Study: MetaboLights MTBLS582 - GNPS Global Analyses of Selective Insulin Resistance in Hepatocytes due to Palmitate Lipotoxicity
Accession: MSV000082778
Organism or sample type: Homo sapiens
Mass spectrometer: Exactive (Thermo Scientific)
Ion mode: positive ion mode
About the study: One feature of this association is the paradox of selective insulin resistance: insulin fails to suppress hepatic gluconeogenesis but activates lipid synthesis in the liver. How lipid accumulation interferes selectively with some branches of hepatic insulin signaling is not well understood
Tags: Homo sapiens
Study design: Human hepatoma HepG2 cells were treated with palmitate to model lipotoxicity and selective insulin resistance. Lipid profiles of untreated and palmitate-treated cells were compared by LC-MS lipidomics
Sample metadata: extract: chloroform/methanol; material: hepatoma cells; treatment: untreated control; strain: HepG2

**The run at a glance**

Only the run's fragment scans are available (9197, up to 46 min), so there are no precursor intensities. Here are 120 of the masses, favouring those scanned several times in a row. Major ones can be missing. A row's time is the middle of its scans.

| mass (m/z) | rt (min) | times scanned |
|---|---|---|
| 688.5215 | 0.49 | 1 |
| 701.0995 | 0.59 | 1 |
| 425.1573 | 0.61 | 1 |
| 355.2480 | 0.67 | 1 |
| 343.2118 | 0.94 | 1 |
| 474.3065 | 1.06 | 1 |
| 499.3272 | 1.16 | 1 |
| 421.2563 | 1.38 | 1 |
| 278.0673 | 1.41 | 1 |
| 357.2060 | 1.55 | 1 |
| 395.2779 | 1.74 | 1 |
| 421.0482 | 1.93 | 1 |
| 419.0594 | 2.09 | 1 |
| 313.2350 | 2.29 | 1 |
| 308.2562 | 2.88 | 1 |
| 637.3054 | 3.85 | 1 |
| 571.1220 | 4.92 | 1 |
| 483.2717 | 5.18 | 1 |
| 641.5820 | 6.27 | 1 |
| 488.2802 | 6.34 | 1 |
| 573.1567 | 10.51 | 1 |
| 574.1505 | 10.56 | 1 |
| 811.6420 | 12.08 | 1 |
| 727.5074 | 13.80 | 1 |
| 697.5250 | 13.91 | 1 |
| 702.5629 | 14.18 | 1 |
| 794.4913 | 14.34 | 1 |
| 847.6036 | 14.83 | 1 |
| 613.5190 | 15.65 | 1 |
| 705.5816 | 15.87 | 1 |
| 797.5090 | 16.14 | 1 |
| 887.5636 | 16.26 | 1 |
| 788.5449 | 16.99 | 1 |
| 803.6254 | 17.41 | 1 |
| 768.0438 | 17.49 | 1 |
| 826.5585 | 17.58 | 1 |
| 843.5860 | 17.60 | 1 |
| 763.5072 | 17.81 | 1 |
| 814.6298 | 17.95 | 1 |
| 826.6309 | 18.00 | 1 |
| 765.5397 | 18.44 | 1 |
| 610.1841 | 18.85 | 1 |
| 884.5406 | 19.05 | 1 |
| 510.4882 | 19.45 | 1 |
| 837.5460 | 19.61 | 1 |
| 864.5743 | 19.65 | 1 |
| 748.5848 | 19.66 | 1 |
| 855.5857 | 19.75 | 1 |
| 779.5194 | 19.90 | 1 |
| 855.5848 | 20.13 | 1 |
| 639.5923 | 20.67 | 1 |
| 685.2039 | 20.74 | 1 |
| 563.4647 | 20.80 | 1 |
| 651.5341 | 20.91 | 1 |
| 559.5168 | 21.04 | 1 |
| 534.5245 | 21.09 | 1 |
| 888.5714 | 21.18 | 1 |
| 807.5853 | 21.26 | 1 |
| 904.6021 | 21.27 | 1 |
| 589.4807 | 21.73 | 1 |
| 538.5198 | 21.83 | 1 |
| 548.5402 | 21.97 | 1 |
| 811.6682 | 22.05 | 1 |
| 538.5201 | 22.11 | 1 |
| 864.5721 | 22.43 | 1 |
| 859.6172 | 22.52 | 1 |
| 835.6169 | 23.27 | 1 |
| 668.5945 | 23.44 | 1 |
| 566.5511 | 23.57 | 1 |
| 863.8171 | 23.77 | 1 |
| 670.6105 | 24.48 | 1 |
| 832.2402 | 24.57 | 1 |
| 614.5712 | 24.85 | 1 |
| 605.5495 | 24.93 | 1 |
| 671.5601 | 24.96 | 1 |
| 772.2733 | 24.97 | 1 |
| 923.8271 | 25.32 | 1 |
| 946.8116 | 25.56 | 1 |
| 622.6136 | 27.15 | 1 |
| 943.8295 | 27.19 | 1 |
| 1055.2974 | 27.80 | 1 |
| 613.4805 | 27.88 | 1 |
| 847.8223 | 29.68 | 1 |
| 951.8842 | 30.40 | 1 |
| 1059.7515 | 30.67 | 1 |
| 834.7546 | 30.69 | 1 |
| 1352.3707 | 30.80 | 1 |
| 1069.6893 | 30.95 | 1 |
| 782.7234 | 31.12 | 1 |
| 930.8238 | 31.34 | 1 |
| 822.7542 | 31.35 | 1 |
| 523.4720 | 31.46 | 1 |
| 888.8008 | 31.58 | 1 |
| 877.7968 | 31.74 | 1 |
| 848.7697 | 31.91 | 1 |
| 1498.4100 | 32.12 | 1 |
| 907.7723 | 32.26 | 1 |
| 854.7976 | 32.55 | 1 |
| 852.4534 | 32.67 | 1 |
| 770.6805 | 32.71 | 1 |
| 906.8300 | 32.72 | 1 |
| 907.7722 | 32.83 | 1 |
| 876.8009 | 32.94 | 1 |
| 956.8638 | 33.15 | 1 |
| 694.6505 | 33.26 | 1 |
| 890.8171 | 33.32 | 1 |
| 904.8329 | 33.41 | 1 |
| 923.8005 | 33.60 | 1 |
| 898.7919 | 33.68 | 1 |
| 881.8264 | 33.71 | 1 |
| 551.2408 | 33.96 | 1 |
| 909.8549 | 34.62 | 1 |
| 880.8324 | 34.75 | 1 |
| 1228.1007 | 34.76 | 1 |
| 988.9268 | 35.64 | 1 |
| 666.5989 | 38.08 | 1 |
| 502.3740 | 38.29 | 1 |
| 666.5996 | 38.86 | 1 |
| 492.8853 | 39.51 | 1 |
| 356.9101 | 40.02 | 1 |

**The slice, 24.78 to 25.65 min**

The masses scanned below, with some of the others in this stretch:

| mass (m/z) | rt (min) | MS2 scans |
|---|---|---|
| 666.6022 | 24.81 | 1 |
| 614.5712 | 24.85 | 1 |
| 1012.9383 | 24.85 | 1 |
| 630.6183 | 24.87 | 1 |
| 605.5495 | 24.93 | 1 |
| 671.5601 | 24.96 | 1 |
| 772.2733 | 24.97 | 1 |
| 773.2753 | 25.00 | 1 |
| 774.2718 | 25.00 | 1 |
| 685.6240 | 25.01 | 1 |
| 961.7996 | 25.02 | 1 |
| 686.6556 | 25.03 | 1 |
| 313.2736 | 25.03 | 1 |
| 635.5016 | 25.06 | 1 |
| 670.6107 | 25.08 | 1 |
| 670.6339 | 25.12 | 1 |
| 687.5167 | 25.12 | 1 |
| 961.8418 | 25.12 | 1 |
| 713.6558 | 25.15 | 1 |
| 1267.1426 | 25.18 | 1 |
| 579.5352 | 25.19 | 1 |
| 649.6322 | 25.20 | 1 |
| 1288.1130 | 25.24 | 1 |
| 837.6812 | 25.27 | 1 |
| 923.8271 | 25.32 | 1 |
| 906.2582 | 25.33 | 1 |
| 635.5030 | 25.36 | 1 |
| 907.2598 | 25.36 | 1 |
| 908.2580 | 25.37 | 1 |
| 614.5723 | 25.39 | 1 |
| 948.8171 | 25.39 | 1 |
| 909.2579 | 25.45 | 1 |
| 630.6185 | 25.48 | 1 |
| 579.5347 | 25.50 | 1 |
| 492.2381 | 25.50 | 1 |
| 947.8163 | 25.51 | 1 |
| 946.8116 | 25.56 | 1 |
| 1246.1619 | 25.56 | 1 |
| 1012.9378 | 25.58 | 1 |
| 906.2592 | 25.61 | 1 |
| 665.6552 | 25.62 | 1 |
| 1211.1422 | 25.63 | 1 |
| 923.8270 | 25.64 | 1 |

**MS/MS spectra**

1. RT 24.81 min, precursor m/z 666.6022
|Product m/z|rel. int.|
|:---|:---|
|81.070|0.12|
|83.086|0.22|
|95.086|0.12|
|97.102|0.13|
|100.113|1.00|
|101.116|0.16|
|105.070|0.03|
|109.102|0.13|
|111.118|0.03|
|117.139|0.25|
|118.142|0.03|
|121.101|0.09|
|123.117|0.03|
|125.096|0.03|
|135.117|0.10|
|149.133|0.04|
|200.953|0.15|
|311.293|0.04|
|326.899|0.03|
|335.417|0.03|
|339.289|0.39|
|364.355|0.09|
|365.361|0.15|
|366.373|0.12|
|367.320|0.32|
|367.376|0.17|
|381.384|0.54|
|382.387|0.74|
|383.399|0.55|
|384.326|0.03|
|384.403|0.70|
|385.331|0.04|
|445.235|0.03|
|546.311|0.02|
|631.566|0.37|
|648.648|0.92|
The ion is best explained as C41H80NO5+.
Fragment ions: 81.070 = C6H9+ | 83.086 = C6H11+ | 95.086 = C7H11+ | 97.102 = C7H13+ | 100.113 = C6H14N+ | 109.102 = C8H13+ | 121.101 = C9H13+ | 135.117 = C10H15+ | 631.566 = C41H75O4+ (H2O + NH3 lost)

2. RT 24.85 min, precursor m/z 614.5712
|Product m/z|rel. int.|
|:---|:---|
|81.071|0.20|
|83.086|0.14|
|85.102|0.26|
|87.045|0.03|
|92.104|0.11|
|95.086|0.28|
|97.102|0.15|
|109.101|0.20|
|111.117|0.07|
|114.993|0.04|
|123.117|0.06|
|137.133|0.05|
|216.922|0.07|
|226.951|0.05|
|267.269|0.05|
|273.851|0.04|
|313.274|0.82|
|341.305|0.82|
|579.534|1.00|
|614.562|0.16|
Lipid: DG 16:0_18:0 (C37H72O5, [M+NH4]+). The spectrum gives chain length, not branching or attachment site.
Fragment ions: 81.071 = C6H9+ | 83.086 = C6H11+ | 85.102 = C6H13+ | 95.086 = C7H11+ | 97.102 = C7H13+ | 109.101 = C8H13+ | 111.117 = C8H15+ | 123.117 = C9H15+ | 137.133 = C10H17+ | 267.269 = C18H35O+

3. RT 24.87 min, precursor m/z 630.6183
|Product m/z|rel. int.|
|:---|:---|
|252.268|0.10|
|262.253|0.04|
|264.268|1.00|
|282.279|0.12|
ceramide; Cer 18:1;O2/24:1; C42H81NO3; [M+H-H2O]+.
Fragment ions: 262.253 = C18H32N+

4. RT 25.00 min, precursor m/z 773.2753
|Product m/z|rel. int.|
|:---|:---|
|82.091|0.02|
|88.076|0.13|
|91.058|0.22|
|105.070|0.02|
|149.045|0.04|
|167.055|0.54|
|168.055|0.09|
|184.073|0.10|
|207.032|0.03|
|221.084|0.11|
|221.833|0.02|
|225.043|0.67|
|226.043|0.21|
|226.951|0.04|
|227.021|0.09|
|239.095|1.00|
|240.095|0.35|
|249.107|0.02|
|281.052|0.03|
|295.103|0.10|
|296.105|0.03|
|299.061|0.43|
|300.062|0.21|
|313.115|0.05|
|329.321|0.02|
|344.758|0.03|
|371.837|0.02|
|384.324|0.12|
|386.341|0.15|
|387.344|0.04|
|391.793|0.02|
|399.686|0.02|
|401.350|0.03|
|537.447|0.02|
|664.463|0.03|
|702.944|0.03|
Likely siloxane background ion. Confidence 0.95.

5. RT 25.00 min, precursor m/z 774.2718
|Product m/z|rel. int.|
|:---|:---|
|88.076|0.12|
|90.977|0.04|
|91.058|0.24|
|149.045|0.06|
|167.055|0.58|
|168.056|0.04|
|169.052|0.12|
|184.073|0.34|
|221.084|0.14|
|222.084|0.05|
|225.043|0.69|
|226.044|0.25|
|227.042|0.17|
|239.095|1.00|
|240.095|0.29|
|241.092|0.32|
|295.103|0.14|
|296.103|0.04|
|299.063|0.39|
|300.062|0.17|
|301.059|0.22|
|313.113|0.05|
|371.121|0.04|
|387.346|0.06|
Small ions: 169.052 C9H5N4+, 149.045 C5H9O5+, 88.076 C4H10NO+.

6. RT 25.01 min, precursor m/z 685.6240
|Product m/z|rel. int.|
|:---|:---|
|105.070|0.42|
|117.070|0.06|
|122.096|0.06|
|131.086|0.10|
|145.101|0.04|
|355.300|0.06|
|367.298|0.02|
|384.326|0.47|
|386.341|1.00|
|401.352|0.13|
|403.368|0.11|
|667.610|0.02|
Ion formula probably C44H81N2O3+.

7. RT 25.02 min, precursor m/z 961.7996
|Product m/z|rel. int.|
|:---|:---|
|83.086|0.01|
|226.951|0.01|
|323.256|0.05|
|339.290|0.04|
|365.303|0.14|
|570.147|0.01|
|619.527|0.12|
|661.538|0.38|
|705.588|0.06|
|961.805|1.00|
Ion formula probably C57H110NaO9+.
Fragment ions: 323.256 = C18H36NaO3+ | 339.290 = C21H39O3+ | 365.303 = C21H42NaO3+ | 661.538 = C39H74NaO6+ | 705.588 = C40H81O9+ | 961.805 = C57H110NaO9+ (precursor)

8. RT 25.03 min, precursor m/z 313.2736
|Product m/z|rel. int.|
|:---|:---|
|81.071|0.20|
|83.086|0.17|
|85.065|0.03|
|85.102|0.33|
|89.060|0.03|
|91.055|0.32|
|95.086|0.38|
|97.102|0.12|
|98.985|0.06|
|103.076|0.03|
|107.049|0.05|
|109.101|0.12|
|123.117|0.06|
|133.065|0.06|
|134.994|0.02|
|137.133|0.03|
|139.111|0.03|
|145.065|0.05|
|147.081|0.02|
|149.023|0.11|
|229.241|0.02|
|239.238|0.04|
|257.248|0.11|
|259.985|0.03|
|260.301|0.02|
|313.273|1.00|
Probably MG 16:0, C19H38O4, as [M+H-H2O]+. Confidence 0.82.
Fragment ions: 81.071 = C6H9+ | 83.086 = C6H11+ | 85.065 = C5H9O+ | 85.102 = C6H13+ | 91.055 = C7H7+ | 95.086 = C7H11+ | 97.102 = C7H13+ | 103.076 = C5H11O2+ | 107.049 = C7H7O+ | 109.101 = C8H13+ | 123.117 = C9H15+ | 137.133 = C10H17+ | 139.111 = C9H15O+ | 239.238 = C16H31O+ (C3H6O2 lost) | 257.248 = C16H33O2+ (C3H4O lost) | 313.273 = C19H37O3+ (precursor)

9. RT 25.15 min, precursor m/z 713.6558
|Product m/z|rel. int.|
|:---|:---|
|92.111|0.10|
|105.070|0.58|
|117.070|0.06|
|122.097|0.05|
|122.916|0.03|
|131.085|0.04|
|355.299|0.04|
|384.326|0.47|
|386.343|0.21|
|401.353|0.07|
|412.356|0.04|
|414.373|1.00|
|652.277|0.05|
Formula candidates: C44H90O4P+ 0.10. Small ions: 122.097 C8H12N+, 117.070 C9H9+, 105.070 C8H9+.

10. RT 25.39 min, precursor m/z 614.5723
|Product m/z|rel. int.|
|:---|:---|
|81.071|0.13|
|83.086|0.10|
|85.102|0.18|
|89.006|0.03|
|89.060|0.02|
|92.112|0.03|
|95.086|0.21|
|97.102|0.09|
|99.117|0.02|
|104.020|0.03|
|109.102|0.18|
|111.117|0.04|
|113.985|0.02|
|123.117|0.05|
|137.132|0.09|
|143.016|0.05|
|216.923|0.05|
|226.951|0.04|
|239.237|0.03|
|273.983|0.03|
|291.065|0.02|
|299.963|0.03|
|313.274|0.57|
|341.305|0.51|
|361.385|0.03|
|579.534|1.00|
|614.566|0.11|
The fragments point to diacylglycerol: DG 16:0_18:0, C37H72O5, [M+NH4]+. The spectrum gives chain length, not branching or attachment site.
Fragment ions: 81.071 = C6H9+ | 83.086 = C6H11+ | 85.102 = C6H13+ | 95.086 = C7H11+ | 97.102 = C7H13+ | 109.102 = C8H13+ | 123.117 = C9H15+ | 137.132 = C10H17+

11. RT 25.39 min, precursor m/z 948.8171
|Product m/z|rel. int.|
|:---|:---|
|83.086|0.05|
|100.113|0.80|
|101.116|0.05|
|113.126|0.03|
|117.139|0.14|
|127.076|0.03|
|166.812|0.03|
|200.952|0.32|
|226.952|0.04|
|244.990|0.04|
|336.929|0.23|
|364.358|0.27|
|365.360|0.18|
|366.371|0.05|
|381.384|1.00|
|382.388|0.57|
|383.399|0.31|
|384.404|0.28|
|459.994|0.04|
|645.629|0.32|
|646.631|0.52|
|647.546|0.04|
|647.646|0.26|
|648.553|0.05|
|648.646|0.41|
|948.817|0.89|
Small ions: 117.139 C6H17N2+, 100.113 C6H14N+.

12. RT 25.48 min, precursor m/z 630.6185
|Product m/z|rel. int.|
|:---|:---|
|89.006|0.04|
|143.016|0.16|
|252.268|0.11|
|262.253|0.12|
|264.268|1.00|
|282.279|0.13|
Cer 18:1;O2/24:1, C42H81NO3, [M+H-H2O]+; ceramide by its class-specific fragments.

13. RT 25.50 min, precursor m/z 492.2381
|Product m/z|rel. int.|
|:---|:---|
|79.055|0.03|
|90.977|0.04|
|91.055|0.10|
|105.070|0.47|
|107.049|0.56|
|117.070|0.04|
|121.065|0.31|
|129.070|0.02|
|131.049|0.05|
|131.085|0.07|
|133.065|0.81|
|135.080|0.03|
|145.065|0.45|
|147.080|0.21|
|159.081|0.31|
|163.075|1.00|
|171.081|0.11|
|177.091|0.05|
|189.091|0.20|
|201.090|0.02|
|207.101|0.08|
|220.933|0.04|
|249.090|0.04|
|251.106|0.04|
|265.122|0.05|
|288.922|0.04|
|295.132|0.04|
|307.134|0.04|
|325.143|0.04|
Ion C29H34NO6+, likely [M+NH4]+ of C29H30O6; structure open. Confidence 0.99.
Fragment ions: 91.055 = C7H7+ | 105.070 = C8H9+ | 107.049 = C7H7O+ | 121.065 = C8H9O+ | 131.049 = C9H7O+ | 133.065 = C9H9O+ | 145.065 = C10H9O+ | 147.080 = C10H11O+ | 159.081 = C11H11O+ | 163.075 = C10H11O2+ | 171.081 = C12H11O+ | 177.091 = C11H13O2+ | 189.091 = C12H13O2+
Structure candidates for C29H30O6 [M+NH4]+, most likely first: c1ccc(OCC2CO2)c(Cc2cccc(Cc3ccccc3OCC3CO3)c2OCC2CO2)c1 0.09 | CC(c1ccc(OCC2CO2)cc1)(c1ccc(OCC2CO2)cc1)c1ccc(OCC2CO2)cc1 0.06 | c1cc(OCC2CO2)ccc1Cc1ccc(Cc2ccc(OCC3CO3)cc2)c(OCC2CO2)c1 0.04 | none of these 0.81

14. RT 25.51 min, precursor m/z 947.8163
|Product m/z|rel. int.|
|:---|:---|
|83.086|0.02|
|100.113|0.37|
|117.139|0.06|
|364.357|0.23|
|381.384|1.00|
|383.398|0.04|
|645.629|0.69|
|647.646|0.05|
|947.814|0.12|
Small ions: 117.139 C6H17N2+, 100.113 C6H14N+.

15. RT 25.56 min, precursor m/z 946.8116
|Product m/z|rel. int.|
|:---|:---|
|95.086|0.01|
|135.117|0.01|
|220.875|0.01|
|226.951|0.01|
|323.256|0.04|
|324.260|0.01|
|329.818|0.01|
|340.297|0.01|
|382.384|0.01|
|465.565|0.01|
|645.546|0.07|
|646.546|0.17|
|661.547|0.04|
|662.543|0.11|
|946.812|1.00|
Small ions: 135.117 C10H15+, 95.086 C7H11+.

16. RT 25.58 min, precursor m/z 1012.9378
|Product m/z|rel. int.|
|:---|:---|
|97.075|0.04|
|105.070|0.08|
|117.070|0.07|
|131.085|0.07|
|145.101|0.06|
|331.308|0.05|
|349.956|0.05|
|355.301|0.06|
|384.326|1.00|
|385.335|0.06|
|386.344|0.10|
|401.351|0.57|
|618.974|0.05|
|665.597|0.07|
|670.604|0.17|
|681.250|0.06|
Small ions: 145.101 C11H13+, 117.070 C9H9+, 105.070 C8H9+.

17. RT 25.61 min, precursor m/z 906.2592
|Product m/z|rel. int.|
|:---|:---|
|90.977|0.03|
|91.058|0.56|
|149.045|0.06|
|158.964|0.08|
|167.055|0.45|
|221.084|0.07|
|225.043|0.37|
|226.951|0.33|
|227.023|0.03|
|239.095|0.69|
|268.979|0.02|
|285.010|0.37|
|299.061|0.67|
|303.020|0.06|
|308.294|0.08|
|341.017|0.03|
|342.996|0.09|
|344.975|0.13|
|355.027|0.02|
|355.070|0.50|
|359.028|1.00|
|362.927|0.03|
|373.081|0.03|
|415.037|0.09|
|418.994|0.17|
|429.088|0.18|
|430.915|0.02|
Likely siloxane background ion. Confidence 0.95.

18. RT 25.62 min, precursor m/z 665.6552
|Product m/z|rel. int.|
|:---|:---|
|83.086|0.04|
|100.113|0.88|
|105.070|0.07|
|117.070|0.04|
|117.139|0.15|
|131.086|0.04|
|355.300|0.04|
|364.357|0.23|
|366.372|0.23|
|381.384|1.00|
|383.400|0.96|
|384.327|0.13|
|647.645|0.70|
Ion C42H85N2O3+, likely [M+H]+ of C42H84N2O3; structure open.

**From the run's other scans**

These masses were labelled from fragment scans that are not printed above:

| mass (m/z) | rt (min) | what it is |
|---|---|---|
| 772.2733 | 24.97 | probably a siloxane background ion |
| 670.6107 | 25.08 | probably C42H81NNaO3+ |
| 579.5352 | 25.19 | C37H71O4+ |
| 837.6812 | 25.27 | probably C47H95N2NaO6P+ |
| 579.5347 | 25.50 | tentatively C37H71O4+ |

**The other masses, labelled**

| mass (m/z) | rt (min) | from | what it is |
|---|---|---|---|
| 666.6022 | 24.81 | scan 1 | C41H80NO5+ |
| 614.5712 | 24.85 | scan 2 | DG 16:0_18:0, C37H72O5 [M+NH4]+ |
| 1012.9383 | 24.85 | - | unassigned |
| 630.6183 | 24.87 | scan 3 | Cer 18:1;O2/24:1, C42H81NO3 [M+H-H2O]+ |
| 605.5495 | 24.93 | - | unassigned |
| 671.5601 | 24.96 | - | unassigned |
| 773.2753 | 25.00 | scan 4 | probably a siloxane background ion |
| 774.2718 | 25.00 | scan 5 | unassigned |
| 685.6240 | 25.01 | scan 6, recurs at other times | tentatively C44H81N2O3+ (perhaps background, or a peak's tail) |
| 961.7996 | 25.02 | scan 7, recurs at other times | tentatively C57H110NaO9+ (perhaps background, or a peak's tail) |
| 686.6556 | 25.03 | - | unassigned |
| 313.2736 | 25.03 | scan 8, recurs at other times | likely MG 16:0, C19H38O4 [M+H-H2O]+ (perhaps background, or a peak's tail) |
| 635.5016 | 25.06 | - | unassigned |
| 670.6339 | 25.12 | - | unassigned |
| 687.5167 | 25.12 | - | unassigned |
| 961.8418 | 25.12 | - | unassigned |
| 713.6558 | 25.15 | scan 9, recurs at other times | unassigned (perhaps background, or a peak's tail) |
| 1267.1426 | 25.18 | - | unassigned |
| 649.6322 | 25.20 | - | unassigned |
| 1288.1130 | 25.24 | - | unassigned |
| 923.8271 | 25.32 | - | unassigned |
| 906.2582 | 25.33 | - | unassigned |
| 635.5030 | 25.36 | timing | probably [M+K]+ of the molecule that gives 614.5723 (DG 16:0_18:0) |
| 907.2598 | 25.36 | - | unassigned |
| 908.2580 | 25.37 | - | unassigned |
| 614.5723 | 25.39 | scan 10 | DG 16:0_18:0, C37H72O5 [M+NH4]+ |
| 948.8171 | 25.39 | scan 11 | unassigned |
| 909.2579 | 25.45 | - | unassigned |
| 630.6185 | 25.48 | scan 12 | Cer 18:1;O2/24:1, C42H81NO3 [M+H-H2O]+ |
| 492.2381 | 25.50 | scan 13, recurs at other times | probably C29H30O6 [M+NH4]+ (perhaps background, or a peak's tail) |
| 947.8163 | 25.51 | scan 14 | unassigned |
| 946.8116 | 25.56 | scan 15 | unassigned |
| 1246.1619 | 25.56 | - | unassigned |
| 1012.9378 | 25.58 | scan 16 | unassigned |
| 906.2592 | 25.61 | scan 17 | probably a siloxane background ion |
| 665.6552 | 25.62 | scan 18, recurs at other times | probably C42H84N2O3 [M+H]+ (perhaps background, or a peak's tail) |
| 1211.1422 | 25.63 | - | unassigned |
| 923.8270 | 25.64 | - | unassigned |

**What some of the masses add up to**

- At 25.39 min, 2 masses probably come from one molecule, DG 16:0_18:0 (C37H72O5): 614.5723 [M+NH4]+ and 635.5030 [M+K]+.